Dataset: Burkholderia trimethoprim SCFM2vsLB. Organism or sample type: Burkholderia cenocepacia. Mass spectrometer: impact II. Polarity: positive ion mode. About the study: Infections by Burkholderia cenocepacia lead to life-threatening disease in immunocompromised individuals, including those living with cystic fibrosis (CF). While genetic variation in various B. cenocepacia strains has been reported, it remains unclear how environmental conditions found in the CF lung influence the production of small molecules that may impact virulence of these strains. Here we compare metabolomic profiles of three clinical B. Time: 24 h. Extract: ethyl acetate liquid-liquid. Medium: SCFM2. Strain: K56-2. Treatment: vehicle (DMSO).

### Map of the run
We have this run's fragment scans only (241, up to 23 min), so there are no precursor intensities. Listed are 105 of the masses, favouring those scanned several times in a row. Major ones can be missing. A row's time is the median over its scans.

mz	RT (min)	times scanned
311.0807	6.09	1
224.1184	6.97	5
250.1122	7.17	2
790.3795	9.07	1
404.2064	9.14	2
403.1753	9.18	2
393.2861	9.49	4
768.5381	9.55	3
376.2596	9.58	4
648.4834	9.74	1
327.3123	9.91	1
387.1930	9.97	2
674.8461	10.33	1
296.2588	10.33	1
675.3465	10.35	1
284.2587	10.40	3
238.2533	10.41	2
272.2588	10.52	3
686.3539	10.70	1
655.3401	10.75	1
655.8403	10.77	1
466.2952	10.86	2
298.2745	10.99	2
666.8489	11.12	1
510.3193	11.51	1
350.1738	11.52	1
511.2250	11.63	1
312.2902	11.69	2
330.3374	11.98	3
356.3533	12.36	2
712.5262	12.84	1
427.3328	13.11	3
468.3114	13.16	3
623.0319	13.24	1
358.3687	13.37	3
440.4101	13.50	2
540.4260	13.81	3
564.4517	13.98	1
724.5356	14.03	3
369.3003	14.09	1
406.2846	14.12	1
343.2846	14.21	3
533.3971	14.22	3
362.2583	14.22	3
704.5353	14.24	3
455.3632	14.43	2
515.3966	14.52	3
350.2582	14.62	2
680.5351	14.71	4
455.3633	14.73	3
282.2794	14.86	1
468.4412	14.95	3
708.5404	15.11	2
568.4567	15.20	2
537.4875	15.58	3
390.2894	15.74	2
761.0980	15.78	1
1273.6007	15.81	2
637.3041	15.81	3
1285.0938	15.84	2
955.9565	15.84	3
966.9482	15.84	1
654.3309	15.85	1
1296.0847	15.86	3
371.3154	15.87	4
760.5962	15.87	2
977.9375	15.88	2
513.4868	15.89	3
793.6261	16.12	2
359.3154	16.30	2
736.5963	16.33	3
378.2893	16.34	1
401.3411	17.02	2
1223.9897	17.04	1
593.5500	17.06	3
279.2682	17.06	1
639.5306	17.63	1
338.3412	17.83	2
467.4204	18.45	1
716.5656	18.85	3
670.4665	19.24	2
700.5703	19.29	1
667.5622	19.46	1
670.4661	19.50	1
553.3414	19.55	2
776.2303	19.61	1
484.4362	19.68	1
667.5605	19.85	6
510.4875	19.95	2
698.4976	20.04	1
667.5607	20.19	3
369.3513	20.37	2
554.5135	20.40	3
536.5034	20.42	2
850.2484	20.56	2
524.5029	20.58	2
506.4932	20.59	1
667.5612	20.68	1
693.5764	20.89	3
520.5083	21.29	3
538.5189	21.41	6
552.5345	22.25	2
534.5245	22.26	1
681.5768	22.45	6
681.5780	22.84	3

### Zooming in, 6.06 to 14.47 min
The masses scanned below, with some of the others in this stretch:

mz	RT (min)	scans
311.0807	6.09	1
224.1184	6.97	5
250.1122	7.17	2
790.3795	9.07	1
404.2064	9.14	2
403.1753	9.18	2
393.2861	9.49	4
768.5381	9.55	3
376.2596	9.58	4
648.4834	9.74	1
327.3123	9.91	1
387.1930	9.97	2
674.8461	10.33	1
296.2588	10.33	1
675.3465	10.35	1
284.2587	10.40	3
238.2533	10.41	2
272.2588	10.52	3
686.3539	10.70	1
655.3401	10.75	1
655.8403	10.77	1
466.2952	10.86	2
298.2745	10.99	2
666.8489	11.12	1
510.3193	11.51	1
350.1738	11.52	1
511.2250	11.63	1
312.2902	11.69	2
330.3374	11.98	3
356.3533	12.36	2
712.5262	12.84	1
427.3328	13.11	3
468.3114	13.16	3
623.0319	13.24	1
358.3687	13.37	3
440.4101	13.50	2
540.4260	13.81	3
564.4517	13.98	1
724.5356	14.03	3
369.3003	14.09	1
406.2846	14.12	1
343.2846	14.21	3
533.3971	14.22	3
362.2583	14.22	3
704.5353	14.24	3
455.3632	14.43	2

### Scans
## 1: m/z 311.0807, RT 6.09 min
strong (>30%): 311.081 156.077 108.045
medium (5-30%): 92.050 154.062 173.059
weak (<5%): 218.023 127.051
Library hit: Sulfadimethoxine; C12H14N4O4S; [M+H]+; COc1cc(NS(=O)(=O)c2ccc(N)cc2)nc(OC)n1. Compound class: Benzene and substituted derivatives.
Peak formulas, by exact mass:
- 92.050: C6H6N+ from *c1ccc(N)cc1
- 108.045: C6H6NO+
- 127.051: C5H7N2O2+ (loss of C7H8N2O2S)
- 154.062: C6H8N3O2+ from *Nc1cc(OC)nc(OC)n1
- 156.077: C6H10N3O2+ from *Nc1cc(OC)nc(OC)n1
- 218.023: C6H8N3O4S+ from *S(=O)(=O)Nc1cc(OC)nc(OC)n1
- 311.081: C12H15N4O4S+ precursor

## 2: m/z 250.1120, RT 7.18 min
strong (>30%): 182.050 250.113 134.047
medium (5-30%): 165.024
C11H16N5S+; most likely C11H15N5S as [M+H]+. No structure assigned. Confidence 0.97. Class: Imidazopyrimidines.
Chance of each structure for C11H15N5S [M+H]+:
- N-(3-methylbut-2-enyl)-2-methylsulfanyl-7H-purin-6-amine, CSc1nc(NCC=C(C)C)c2[nH]cnc2n1 (34%)
- something else (66%)
Peak formulas, by exact mass:
- 134.047: C5H4N5+ (loss of C6H12S)
- 165.024: C6H5N4S+ (loss of C5H11N)
- 182.050: C6H8N5S+ (loss of C5H8)
- 250.113: C11H16N5S+ precursor

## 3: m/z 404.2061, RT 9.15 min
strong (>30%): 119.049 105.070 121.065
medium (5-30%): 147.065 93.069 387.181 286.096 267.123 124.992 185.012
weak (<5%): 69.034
C22H30NO6+; most likely C22H26O6 as [M+NH4]+. No structure assigned. Confidence 0.97.
Chance of each structure for C22H26O6 [M+NH4]+:
- Cc1ccc(C2OC3COC(c4ccc(C)cc4)OC3C(C(O)CO)O2)cc1 (44%)
- Cc1ccc(C2OCC(C(O)C(O)C3COC(c4ccc(C)cc4)O3)O2)cc1 (7%)
- Cc1ccc(C2OCC(C3OC(c4ccc(C)cc4)OC3C(O)CO)O2)cc1 (4%)
- Cc1cccc(C2OC3COC(c4cccc(C)c4)OC3C(C(O)CO)O2)c1 (3%)
- something else (42%)
Peak formulas, by exact mass:
- 69.034: C4H5O+
- 93.069: C7H9+
- 105.070: C8H9+
- 119.049: C8H7O+
- 121.065: C8H9O+
- 147.065: C6H11O4+
- 267.123: C14H19O5+ (loss of C8H11NO)
- 387.181: C22H27O6+ (loss of NH3)

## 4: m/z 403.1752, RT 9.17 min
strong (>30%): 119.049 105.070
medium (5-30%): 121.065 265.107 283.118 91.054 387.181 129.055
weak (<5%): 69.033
C22H27O7+; most likely C22H26O7 as [M+H]+. No structure assigned. Confidence 0.95. Class: Benzene and substituted derivatives.
Chance of each structure for C22H26O7 [M+H]+:
- Cc1ccc(C2OC3COC(c4ccc(CO)cc4)OC3C(C(O)CO)O2)cc1 (in silico) (6%)
- Cc1ccc(C2OCC3OC(c4ccc(CO)cc4)OC(C(O)CO)C3O2)cc1 (in silico) (4%)
- Cc1ccc(C(=O)OCC(O)C(O)C(O)C2COC(c3ccc(C)cc3)O2)cc1 (in silico) (4%)
- something else (86%)
Peak formulas, by exact mass:
- 91.054: C7H7+
- 105.070: C8H9+
- 119.049: C8H7O+
- 121.065: C8H9O+
- 129.055: C6H9O3+
- 265.107: C14H17O5+ (loss of C8H10O2)
- 283.118: C14H19O6+ (loss of C8H8O)

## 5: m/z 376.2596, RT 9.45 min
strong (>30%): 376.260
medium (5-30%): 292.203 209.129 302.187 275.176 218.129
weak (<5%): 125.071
[M+H]+ of C21H33N3O3; best candidate, uncertain: CC(C)(C)C(=O)Nc1cc(NC(=O)C(C)(C)C)cc(NC(=O)C(C)(C)C)c1. Confidence 0.68. Class: Benzene and substituted derivatives.
Chance of each structure for C21H33N3O3 [M+H]+:
- CC(C)(C)C(=O)Nc1cc(NC(=O)C(C)(C)C)cc(NC(=O)C(C)(C)C)c1 (68%)
- something else (32%)
Peak formulas, by exact mass:
- 125.071: C6H9N2O+
- 209.129: C11H17N2O2+ (loss of C10H17NO)
- 218.129: C12H16N3O+ (loss of C9H18O2)
- 275.176: C16H23N2O2+ (loss of C5H11NO)
- 292.203: C16H26N3O2+ (loss of C5H8O)
- 302.187: C17H24N3O2+ (loss of C4H10O)
- 376.260: C21H34N3O3+ precursor

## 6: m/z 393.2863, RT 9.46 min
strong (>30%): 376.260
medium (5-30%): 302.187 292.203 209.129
[M+NH4]+ of C21H33N3O3; best candidate, uncertain: CC(C)(C)C(=O)Nc1cc(NC(=O)C(C)(C)C)cc(NC(=O)C(C)(C)C)c1. Confidence 0.60. Class: Benzene and substituted derivatives.
Chance of each structure for C21H33N3O3 [M+NH4]+:
- CC(C)(C)C(=O)Nc1cc(NC(=O)C(C)(C)C)cc(NC(=O)C(C)(C)C)c1 (60%)
- something else (40%)
Peak formulas, by exact mass:
- 209.129: C11H17N2O2+ (loss of C10H20N2O)
- 292.203: C16H26N3O2+ (loss of C5H11NO)
- 376.260: C21H34N3O3+ (loss of NH3)

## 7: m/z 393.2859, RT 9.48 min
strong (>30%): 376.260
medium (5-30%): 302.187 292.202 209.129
[M+NH4]+ of C21H33N3O3; best candidate, uncertain: CC(C)(C)C(=O)Nc1cc(NC(=O)C(C)(C)C)cc(NC(=O)C(C)(C)C)c1. Confidence 0.65. Class: Benzene and substituted derivatives.
Chance of each structure for C21H33N3O3 [M+NH4]+:
- CC(C)(C)C(=O)Nc1cc(NC(=O)C(C)(C)C)cc(NC(=O)C(C)(C)C)c1 (65%)
- N-[3,5-bis(2-methylbutanoylamino)phenyl]-2-methylbutanamide, CCC(C)C(=O)Nc1cc(NC(=O)C(C)CC)cc(NC(=O)C(C)CC)c1 (5%)
- something else (30%)
Peak formulas, by exact mass:
- 209.129: C11H17N2O2+ (loss of C10H20N2O)
- 292.202: C16H26N3O2+ (loss of C5H11NO)
- 376.260: C21H34N3O3+ (loss of NH3)

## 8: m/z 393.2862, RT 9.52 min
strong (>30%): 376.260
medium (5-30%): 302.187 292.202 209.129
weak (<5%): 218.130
[M+NH4]+ of C21H33N3O3; best candidate, uncertain: CC(C)(C)C(=O)Nc1cc(NC(=O)C(C)(C)C)cc(NC(=O)C(C)(C)C)c1. Confidence 0.60. Class: Benzene and substituted derivatives.
Chance of each structure for C21H33N3O3 [M+NH4]+:
- CC(C)(C)C(=O)Nc1cc(NC(=O)C(C)(C)C)cc(NC(=O)C(C)(C)C)c1 (60%)
- something else (40%)
Peak formulas, by exact mass:
- 209.129: C11H17N2O2+ (loss of C10H20N2O)
- 292.202: C16H26N3O2+ (loss of C5H11NO)
- 376.260: C21H34N3O3+ (loss of NH3)

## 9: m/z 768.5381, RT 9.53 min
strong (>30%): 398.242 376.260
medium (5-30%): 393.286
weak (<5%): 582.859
Comes out with scan 5, and the two masses fit one molecule, C21H33N3O3, as [M+H]+ there and [2M+NH4]+ here. [2M+NH4]+ of C21H33N3O3; best candidate, uncertain: CC(C)(C)C(=O)Nc1cc(NC(=O)C(C)(C)C)cc(NC(=O)C(C)(C)C)c1. Confidence 0.54. Class: Benzene and substituted derivatives. Another ion of the same compound would help confirm this.

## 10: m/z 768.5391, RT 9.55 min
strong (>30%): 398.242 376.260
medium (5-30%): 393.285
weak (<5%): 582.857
Comes out with scan 5, and together they fit one molecule, C21H33N3O3, as [M+H]+ there and [2M+NH4]+ here. [2M+NH4]+ of C21H33N3O3; best candidate, uncertain: CC(C)(C)C(=O)Nc1cc(NC(=O)C(C)(C)C)cc(NC(=O)C(C)(C)C)c1. Confidence 0.54. Class: Benzene and substituted derivatives. Another ion of the same compound would help confirm this.

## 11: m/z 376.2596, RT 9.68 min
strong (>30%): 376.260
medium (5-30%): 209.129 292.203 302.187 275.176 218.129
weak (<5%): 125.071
[M+H]+ of C21H33N3O3; best candidate, uncertain: CC(C)(C)C(=O)Nc1cc(NC(=O)C(C)(C)C)cc(NC(=O)C(C)(C)C)c1. Confidence 0.68. Class: Benzene and substituted derivatives.
Chance of each structure for C21H33N3O3 [M+H]+:
- CC(C)(C)C(=O)Nc1cc(NC(=O)C(C)(C)C)cc(NC(=O)C(C)(C)C)c1 (68%)
- something else (32%)
Peak formulas, by exact mass:
- 125.071: C6H9N2O+
- 209.129: C11H17N2O2+ (loss of C10H17NO)
- 218.129: C12H16N3O+ (loss of C9H18O2)
- 275.176: C16H23N2O2+ (loss of C5H11NO)
- 292.203: C16H26N3O2+ (loss of C5H8O)
- 302.187: C17H24N3O2+ (loss of C4H10O)
- 376.260: C21H34N3O3+ precursor

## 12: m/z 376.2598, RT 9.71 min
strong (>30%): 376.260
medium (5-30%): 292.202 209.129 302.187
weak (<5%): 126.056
Likely CC(C)(C)C(=O)Nc1cc(NC(=O)C(C)(C)C)cc(NC(=O)C(C)(C)C)c1 (C21H33N3O3, [M+H]+). Confidence 0.71. Class: Benzene and substituted derivatives.
Chance of each structure for C21H33N3O3 [M+H]+:
- CC(C)(C)C(=O)Nc1cc(NC(=O)C(C)(C)C)cc(NC(=O)C(C)(C)C)c1 (71%)
- something else (29%)
Peak formulas, by exact mass:
- 126.056: C6H8NO2+
- 209.129: C11H17N2O2+ (loss of C10H17NO)
- 292.202: C16H26N3O2+ from *Nc1cc(NC(=O)C(C)(C)C)cc(NC(=O)C(C)(C)C)c1
- 302.187: C17H24N3O2+ (loss of C4H10O)
- 376.260: C21H34N3O3+ precursor

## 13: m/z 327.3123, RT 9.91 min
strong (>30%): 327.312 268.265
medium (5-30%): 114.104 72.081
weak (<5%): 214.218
C18H39N4O+; most likely C18H38N4O as [M+H]+. No structure assigned. Confidence 0.78.
Chance of each structure for C18H38N4O [M+H]+:
- N-[4-(diaminomethylideneamino)butyl]tridecanamide, CCCCCCCCCCCCC(=O)NCCCCNC(=N)N (in silico) (19%)
- something else (81%)
Peak formulas, by exact mass:
- 72.081: C4H10N+
- 114.104: C5H12N3+
- 214.218: C13H28NO+ (loss of C5H11N3)
- 268.265: C17H34NO+ (loss of CH5N3)
- 327.312: C18H39N4O+ precursor

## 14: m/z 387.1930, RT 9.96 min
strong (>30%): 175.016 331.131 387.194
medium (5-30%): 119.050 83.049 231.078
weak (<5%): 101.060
Tentative composition C21H27N2O5+. A better scan would help confirm this. Confidence 0.74.
Peak formulas, by exact mass:
- 83.049: C5H7O+
- 101.060: C5H9O2+
- 119.050: C8H7O+
- 231.078: C12H11N2O3+ (loss of C9H16O2)
- 331.131: C17H19N2O5+ (loss of C4H8)
- 387.194: C21H27N2O5+ precursor

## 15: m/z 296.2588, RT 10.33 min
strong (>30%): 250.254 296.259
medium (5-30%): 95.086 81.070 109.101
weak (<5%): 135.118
C18H34NO2+; most likely C18H33NO2 as [M+H]+. No structure assigned. Confidence 0.80.
Chance of each structure for C18H33NO2 [M+H]+:
- 2-aminooctadeca-9,12-dienoic acid, CCCCCC=CCC=CCCCCCCC(N)C(=O)O (43%)
- something else (57%)
Peak formulas, by exact mass:
- 81.070: C6H9+
- 95.086: C7H11+
- 109.101: C8H13+ (loss of C10H21NO2)
- 250.254: C17H32N+ (loss of CH2O2)
- 296.259: C18H34NO2+ precursor

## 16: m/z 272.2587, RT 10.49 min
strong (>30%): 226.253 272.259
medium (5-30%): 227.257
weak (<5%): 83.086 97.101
Tentatively 2-aminohexadecanoic acid, CCCCCCCCCCCCCCC(N)C(=O)O or a related isomer (C16H33NO2, [M+H]+). Confidence 0.53. Class: Carboxylic acids and derivatives.
Peak formulas, by exact mass:
- 83.086: C6H11+ (loss of C10H23NO2)
- 226.253: C15H32N+ (loss of CH2O2)
- 272.259: C16H34NO2+ precursor

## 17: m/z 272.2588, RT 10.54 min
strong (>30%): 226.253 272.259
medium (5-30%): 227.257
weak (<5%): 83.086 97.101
Tentatively 2-aminohexadecanoic acid, CCCCCCCCCCCCCCC(N)C(=O)O or a related isomer (C16H33NO2, [M+H]+). Confidence 0.53. Class: Carboxylic acids and derivatives.
Peak formulas, by exact mass:
- 83.086: C6H11+ (loss of C10H23NO2)
- 226.253: C15H32N+ (loss of CH2O2)
- 272.259: C16H34NO2+ precursor

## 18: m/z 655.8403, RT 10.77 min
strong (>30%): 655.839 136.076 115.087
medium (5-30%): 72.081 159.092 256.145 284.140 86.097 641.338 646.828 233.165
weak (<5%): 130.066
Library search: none. No confident formula. Fragments with one fitting formula: 115.087 C5H11N2O+, 86.097 C5H12N+, 72.081 C4H10N+.

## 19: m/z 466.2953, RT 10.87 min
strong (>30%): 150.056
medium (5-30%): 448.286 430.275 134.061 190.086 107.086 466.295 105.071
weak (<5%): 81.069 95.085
C29H40NO4+; most likely C29H39NO4 as [M+H]+. No structure assigned. Confidence 0.76.
Peak formulas, by exact mass:
- 81.069: C6H9+
- 105.071: C8H9+
- 107.086: C8H11+
- 134.061: C8H8NO+
- 150.056: C8H8NO2+
- 190.086: C11H12NO2+
- 430.275: C29H36NO2+ (loss of 2 H2O)
- 448.286: C29H38NO3+ (loss of H2O)
- 466.295: C29H40NO4+ precursor

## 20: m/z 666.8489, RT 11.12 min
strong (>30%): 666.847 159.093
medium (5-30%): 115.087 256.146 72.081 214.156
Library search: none. No confident formula. Fragments with one fitting formula: 115.087 C5H11N2O+, 72.081 C4H10N+.

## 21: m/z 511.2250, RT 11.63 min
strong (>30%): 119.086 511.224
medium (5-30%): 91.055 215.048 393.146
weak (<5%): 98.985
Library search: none. Formula candidates: C29H36O6P+, score 0.24. Fragments with one fitting formula: 119.086 C9H11+.

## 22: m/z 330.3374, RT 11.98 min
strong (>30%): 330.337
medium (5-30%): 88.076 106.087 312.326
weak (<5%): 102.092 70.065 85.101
Composition C20H44NO2+; not identified further. Confidence 1.00.
Peak formulas, by exact mass:
- 85.101: C6H13+
- 312.326: C20H42NO+ (loss of H2O)
- 330.337: C20H44NO2+ precursor

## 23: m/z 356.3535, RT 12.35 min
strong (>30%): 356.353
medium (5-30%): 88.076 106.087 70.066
C22H46NO2+; most likely C22H45NO2 as [M+H]+. No structure assigned. Confidence 0.75.
Chance of each structure for C22H45NO2 [M+H]+:
- n-oleyldiethanolamine, CCCCCCCCC=CCCCCCCCCN(CCO)CCO (18%)
- 2-[2-[(Z)-octadec-9-enoxy]ethylamino]ethanol, CCCCCCCCC=CCCCCCCCCOCCNCCO (4%)
- 18-morpholin-4-yloctadecan-1-ol, OCCCCCCCCCCCCCCCCCCN1CCOCC1 (4%)
- 2-[2-hydroxyethyl(octadec-1-enyl)amino]ethanol, CCCCCCCCCCCCCCCCC=CN(CCO)CCO (3%)
- something else (71%)
Peak formulas, by exact mass:
- 70.066: C4H8N+
- 88.076: C4H10NO+
- 106.087: C4H12NO2+
- 356.353: C22H46NO2+ precursor

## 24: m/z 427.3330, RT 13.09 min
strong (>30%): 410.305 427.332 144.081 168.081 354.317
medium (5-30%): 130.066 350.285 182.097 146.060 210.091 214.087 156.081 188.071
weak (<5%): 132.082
C27H43N2O2+; most likely C27H42N2O2 as [M+H]+. No structure assigned. Confidence 0.90.
Chance of each structure for C27H42N2O2 [M+H]+:
- CCCCCCCCCCCCCCCC1NC(C(=O)O)Cc2c1[nH]c1ccccc21 (in silico) (21%)
- something else (79%)
Peak formulas, by exact mass:
- 130.066: C9H8N+
- 132.082: C9H10N+
- 144.081: C10H10N+
- 146.060: C9H8NO+
- 156.081: C11H10N+
- 168.081: C12H10N+
- 182.097: C13H12N+
- 188.071: C11H10NO2+
- 210.091: C14H12NO+
- 214.087: C13H12NO2+
- 350.285: C25H36N+ (loss of C2H7NO2)
- 354.317: C25H40N+ (loss of C2H3NO2)
- 410.305: C27H40NO2+ (loss of NH3)
- 427.332: C27H43N2O2+ precursor

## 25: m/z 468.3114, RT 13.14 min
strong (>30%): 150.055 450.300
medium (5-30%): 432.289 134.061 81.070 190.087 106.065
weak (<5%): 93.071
C29H42NO4+; most likely C29H41NO4 as [M+H]+. No structure assigned. Confidence 0.88.
Chance of each structure for C29H41NO4 [M+H]+:
- Xanthomonic acid, CC(=CCCC(C)=CCc1cc(C(=O)O)ccc1N)CCC=C(C)CCC=C(C)CCC(=O)O (48%)
- something else (52%)
Peak formulas, by exact mass:
- 81.070: C6H9+
- 93.071: C7H9+
- 106.065: C7H8N+
- 134.061: C8H8NO+
- 150.055: C8H8NO2+
- 190.087: C11H12NO2+
- 432.289: C29H38NO2+ (loss of 2 H2O)
- 450.300: C29H40NO3+ (loss of H2O)

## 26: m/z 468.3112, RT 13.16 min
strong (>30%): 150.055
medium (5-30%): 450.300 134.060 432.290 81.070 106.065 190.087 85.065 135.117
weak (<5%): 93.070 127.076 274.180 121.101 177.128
C29H42NO4+; most likely C29H41NO4 as [M+H]+. No structure assigned. Confidence 0.89.
Chance of each structure for C29H41NO4 [M+H]+:
- Xanthomonic acid, CC(=CCCC(C)=CCc1cc(C(=O)O)ccc1N)CCC=C(C)CCC=C(C)CCC(=O)O (48%)
- something else (52%)
Peak formulas, by exact mass:
- 81.070: C6H9+
- 85.065: C5H9O+
- 93.070: C7H9+
- 106.065: C7H8N+
- 127.076: C7H11O2+
- 134.060: C8H8NO+
- 135.117: C10H15+
- 150.055: C8H8NO2+
- 190.087: C11H12NO2+
- 432.290: C29H38NO2+ (loss of 2 H2O)
- 450.300: C29H40NO3+ (loss of H2O)

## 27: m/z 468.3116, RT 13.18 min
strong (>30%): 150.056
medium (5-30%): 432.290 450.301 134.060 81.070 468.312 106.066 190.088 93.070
C29H42NO4+; most likely C29H41NO4 as [M+H]+. No structure assigned. Confidence 0.88. Class: Prenol lipids.
Chance of each structure for C29H41NO4 [M+H]+:
- Xanthomonic acid, CC(=CCCC(C)=CCc1cc(C(=O)O)ccc1N)CCC=C(C)CCC=C(C)CCC(=O)O (48%)
- something else (52%)
Peak formulas, by exact mass:
- 81.070: C6H9+
- 93.070: C7H9+
- 106.066: C7H8N+
- 134.060: C8H8NO+
- 150.056: C8H8NO2+
- 190.088: C11H12NO2+
- 432.290: C29H38NO2+ (loss of 2 H2O)
- 450.301: C29H40NO3+ (loss of H2O)
- 468.312: C29H42NO4+ precursor

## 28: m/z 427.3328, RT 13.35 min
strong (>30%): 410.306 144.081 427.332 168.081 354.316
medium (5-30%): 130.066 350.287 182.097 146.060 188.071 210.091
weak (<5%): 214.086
C27H43N2O2+; most likely C27H42N2O2 as [M+H]+. No structure assigned. Confidence 0.89.
Chance of each structure for C27H42N2O2 [M+H]+:
- CCCCCCCCCCCCCCCC1NC(C(=O)O)Cc2c1[nH]c1ccccc21 (in silico) (21%)
- something else (79%)
Peak formulas, by exact mass:
- 130.066: C9H8N+
- 144.081: C10H10N+
- 146.060: C9H8NO+
- 168.081: C12H10N+
- 182.097: C13H12N+
- 188.071: C11H10NO2+
- 210.091: C14H12NO+
- 214.086: C13H12NO2+
- 350.287: C25H36N+ (loss of C2H7NO2)
- 354.316: C25H40N+ (loss of C2H3NO2)
- 410.306: C27H40NO2+ (loss of NH3)
- 427.332: C27H43N2O2+ precursor

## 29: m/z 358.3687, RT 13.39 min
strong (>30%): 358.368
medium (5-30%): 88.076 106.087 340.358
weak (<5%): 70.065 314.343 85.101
Composition C22H48NO2+; not identified further. Confidence 1.00.
Peak formulas, by exact mass:
- 85.101: C6H13+
- 314.343: C20H44NO+ (loss of C2H4O)
- 340.358: C22H46NO+ (loss of H2O)
- 358.368: C22H48NO2+ precursor

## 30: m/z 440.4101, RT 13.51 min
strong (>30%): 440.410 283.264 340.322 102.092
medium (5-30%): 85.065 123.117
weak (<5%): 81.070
C27H54NO3+; most likely C27H53NO3 as [M+H]+. No structure assigned. Confidence 0.96. Class: Fatty Acyls.
Chance of each structure for C27H53NO3 [M+H]+:
- CCCCCCCCCCCCCCCC(=O)OCCN1C(C)(C)CC(O)CC1(C)C (in silico) (20%)
- something else (80%)
Peak formulas, by exact mass:
- 81.070: C6H9+
- 85.065: C5H9O+
- 102.092: C5H12NO+
- 123.117: C9H15+
- 283.264: C18H35O2+ (loss of C9H19NO)
- 340.322: C21H42NO2+ (loss of C6H12O)
- 440.410: C27H54NO3+ precursor

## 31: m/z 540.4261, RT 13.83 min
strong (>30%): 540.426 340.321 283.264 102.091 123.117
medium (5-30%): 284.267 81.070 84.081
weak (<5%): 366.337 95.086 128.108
C31H58NO6+; most likely C31H57NO6 as [M+H]+. No structure assigned. Confidence 0.96.
Chance of each structure for C31H57NO6 [M+H]+:
- CCCCCCCCCCCCCCCC(=O)OCCN1C(C)(C)CC(OC(=O)CCC(=O)O)CC1(C)C (in silico) (23%)
- something else (77%)
Peak formulas, by exact mass:
- 81.070: C6H9+
- 84.081: C5H10N+
- 95.086: C7H11+
- 102.091: C5H12NO+
- 123.117: C9H15+
- 128.108: C7H14NO+
- 283.264: C18H35O2+
- 340.321: C21H42NO2+
- 366.337: C23H44NO2+ (loss of C8H14O4)
- 540.426: C31H58NO6+ precursor

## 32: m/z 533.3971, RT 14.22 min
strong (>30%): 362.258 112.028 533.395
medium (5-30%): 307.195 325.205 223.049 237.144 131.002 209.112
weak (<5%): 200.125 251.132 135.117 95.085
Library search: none. Formula candidates: C28H57N2O5S+, score 0.14.

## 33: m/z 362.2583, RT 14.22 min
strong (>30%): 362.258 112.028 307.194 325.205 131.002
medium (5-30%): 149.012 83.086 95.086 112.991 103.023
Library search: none. No confident formula. Fragments with one fitting formula: 95.086 C7H11+, 83.086 C6H11+.

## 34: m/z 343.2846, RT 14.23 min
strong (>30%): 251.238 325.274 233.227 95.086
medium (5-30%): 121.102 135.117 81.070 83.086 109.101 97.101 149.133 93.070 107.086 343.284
Lipid MG 17:1 (C20H38O4, [M+H]+); chains and positions are not fixed. Confidence 0.97.
Peak formulas, by exact mass:
- 81.070: C6H9+
- 83.086: C6H11+
- 93.070: C7H9+
- 95.086: C7H11+
- 97.101: C7H13+
- 107.086: C8H11+
- 109.101: C8H13+
- 121.102: C9H13+
- 135.117: C10H15+
- 149.133: C11H17+
- 233.227: C17H29+
- 251.238: C17H31O+ (loss of C3H8O3)
- 325.274: C20H37O3+ (loss of H2O)
- 343.284: C20H39O4+ precursor

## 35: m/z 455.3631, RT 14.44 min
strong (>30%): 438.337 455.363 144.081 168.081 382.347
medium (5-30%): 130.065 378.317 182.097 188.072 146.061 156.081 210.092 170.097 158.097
C29H47N2O2+; most likely C29H46N2O2 as [M+H]+. No structure assigned. Confidence 0.95.
Chance of each structure for C29H46N2O2 [M+H]+:
- CCCCCCCCCCCCCCCCCC1NC(C(=O)O)Cc2c1[nH]c1ccccc21 (in silico) (20%)
- something else (80%)
Peak formulas, by exact mass:
- 130.065: C9H8N+
- 144.081: C10H10N+
- 146.061: C9H8NO+
- 156.081: C11H10N+
- 158.097: C11H12N+
- 168.081: C12H10N+
- 170.097: C12H12N+
- 182.097: C13H12N+
- 188.072: C11H10NO2+
- 210.092: C14H12NO+
- 378.317: C27H40N+ (loss of C2H7NO2)
- 382.347: C27H44N+ (loss of C2H3NO2)
- 438.337: C29H44NO2+ (loss of NH3)
- 455.363: C29H47N2O2+ precursor

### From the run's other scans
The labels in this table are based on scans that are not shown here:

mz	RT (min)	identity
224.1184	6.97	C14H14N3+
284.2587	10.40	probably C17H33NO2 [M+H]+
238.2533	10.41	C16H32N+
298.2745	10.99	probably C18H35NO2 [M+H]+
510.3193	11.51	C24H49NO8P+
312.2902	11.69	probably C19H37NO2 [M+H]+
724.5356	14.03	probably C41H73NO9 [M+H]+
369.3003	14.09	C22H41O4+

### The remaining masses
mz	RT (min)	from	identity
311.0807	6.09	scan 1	putatively Sulfadimethoxine, C12H14N4O4S [M+H]+, often an added standard
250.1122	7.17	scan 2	probably C11H15N5S [M+H]+
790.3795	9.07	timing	probably [2M+NH4]+ of the molecule that gives 404.2064 (C22H26O6)
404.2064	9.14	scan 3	probably C22H26O6 [M+NH4]+
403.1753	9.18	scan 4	probably C22H26O7 [M+H]+
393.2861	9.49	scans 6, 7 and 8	tentatively CC(C)(C)C(=O)Nc1cc(NC(=O)C(C)(C)C)cc(NC(=O)C(C)(C)C)c1, C21H33N3O3 [M+NH4]+, usually a lab contaminant
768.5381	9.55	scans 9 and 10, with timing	probably [2M+NH4]+ of the molecule that gives 376.2596 (C21H33N3O3), usually a lab contaminant
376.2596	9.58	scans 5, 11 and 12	likely CC(C)(C)C(=O)Nc1cc(NC(=O)C(C)(C)C)cc(NC(=O)C(C)(C)C)c1, C21H33N3O3 [M+H]+, usually a lab contaminant
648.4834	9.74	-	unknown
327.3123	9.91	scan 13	probably C18H38N4O [M+H]+
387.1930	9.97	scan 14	tentatively C21H27N2O5+
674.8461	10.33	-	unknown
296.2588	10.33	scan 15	probably C18H33NO2 [M+H]+
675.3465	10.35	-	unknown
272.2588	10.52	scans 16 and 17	tentatively 2-aminohexadecanoic acid or an isomer, C16H33NO2 [M+H]+
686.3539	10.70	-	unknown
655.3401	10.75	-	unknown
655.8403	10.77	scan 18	unknown
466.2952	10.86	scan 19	probably C29H39NO4 [M+H]+
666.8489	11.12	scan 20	unknown
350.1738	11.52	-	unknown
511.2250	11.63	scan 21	unknown
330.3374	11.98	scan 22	C20H44NO2+
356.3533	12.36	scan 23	probably C22H45NO2 [M+H]+
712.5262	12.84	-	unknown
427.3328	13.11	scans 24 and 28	probably C27H42N2O2 [M+H]+
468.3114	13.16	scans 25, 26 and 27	probably C29H41NO4 [M+H]+
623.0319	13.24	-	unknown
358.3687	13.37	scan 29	C22H48NO2+
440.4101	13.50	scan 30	probably C27H53NO3 [M+H]+
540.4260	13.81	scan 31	probably C31H57NO6 [M+H]+
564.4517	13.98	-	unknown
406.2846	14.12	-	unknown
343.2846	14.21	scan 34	MG 17:1, C20H38O4 [M+H]+
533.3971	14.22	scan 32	unknown
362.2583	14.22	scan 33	unknown
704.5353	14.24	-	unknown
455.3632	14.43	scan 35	probably C29H46N2O2 [M+H]+

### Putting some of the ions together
- At 9.14 min, 2 masses probably come from one molecule, C22H26O6: 404.2064 [M+NH4]+ and 790.3795 [2M+NH4]+.
- At 9.58 min, 2 masses probably come from one molecule, likely CC(C)(C)C(=O)Nc1cc(NC(=O)C(C)(C)C)cc(NC(=O)C(C)(C)C)c1 (C21H33N3O3), usually a lab contaminant: 376.2596 [M+H]+ and 768.5381 [2M+NH4]+.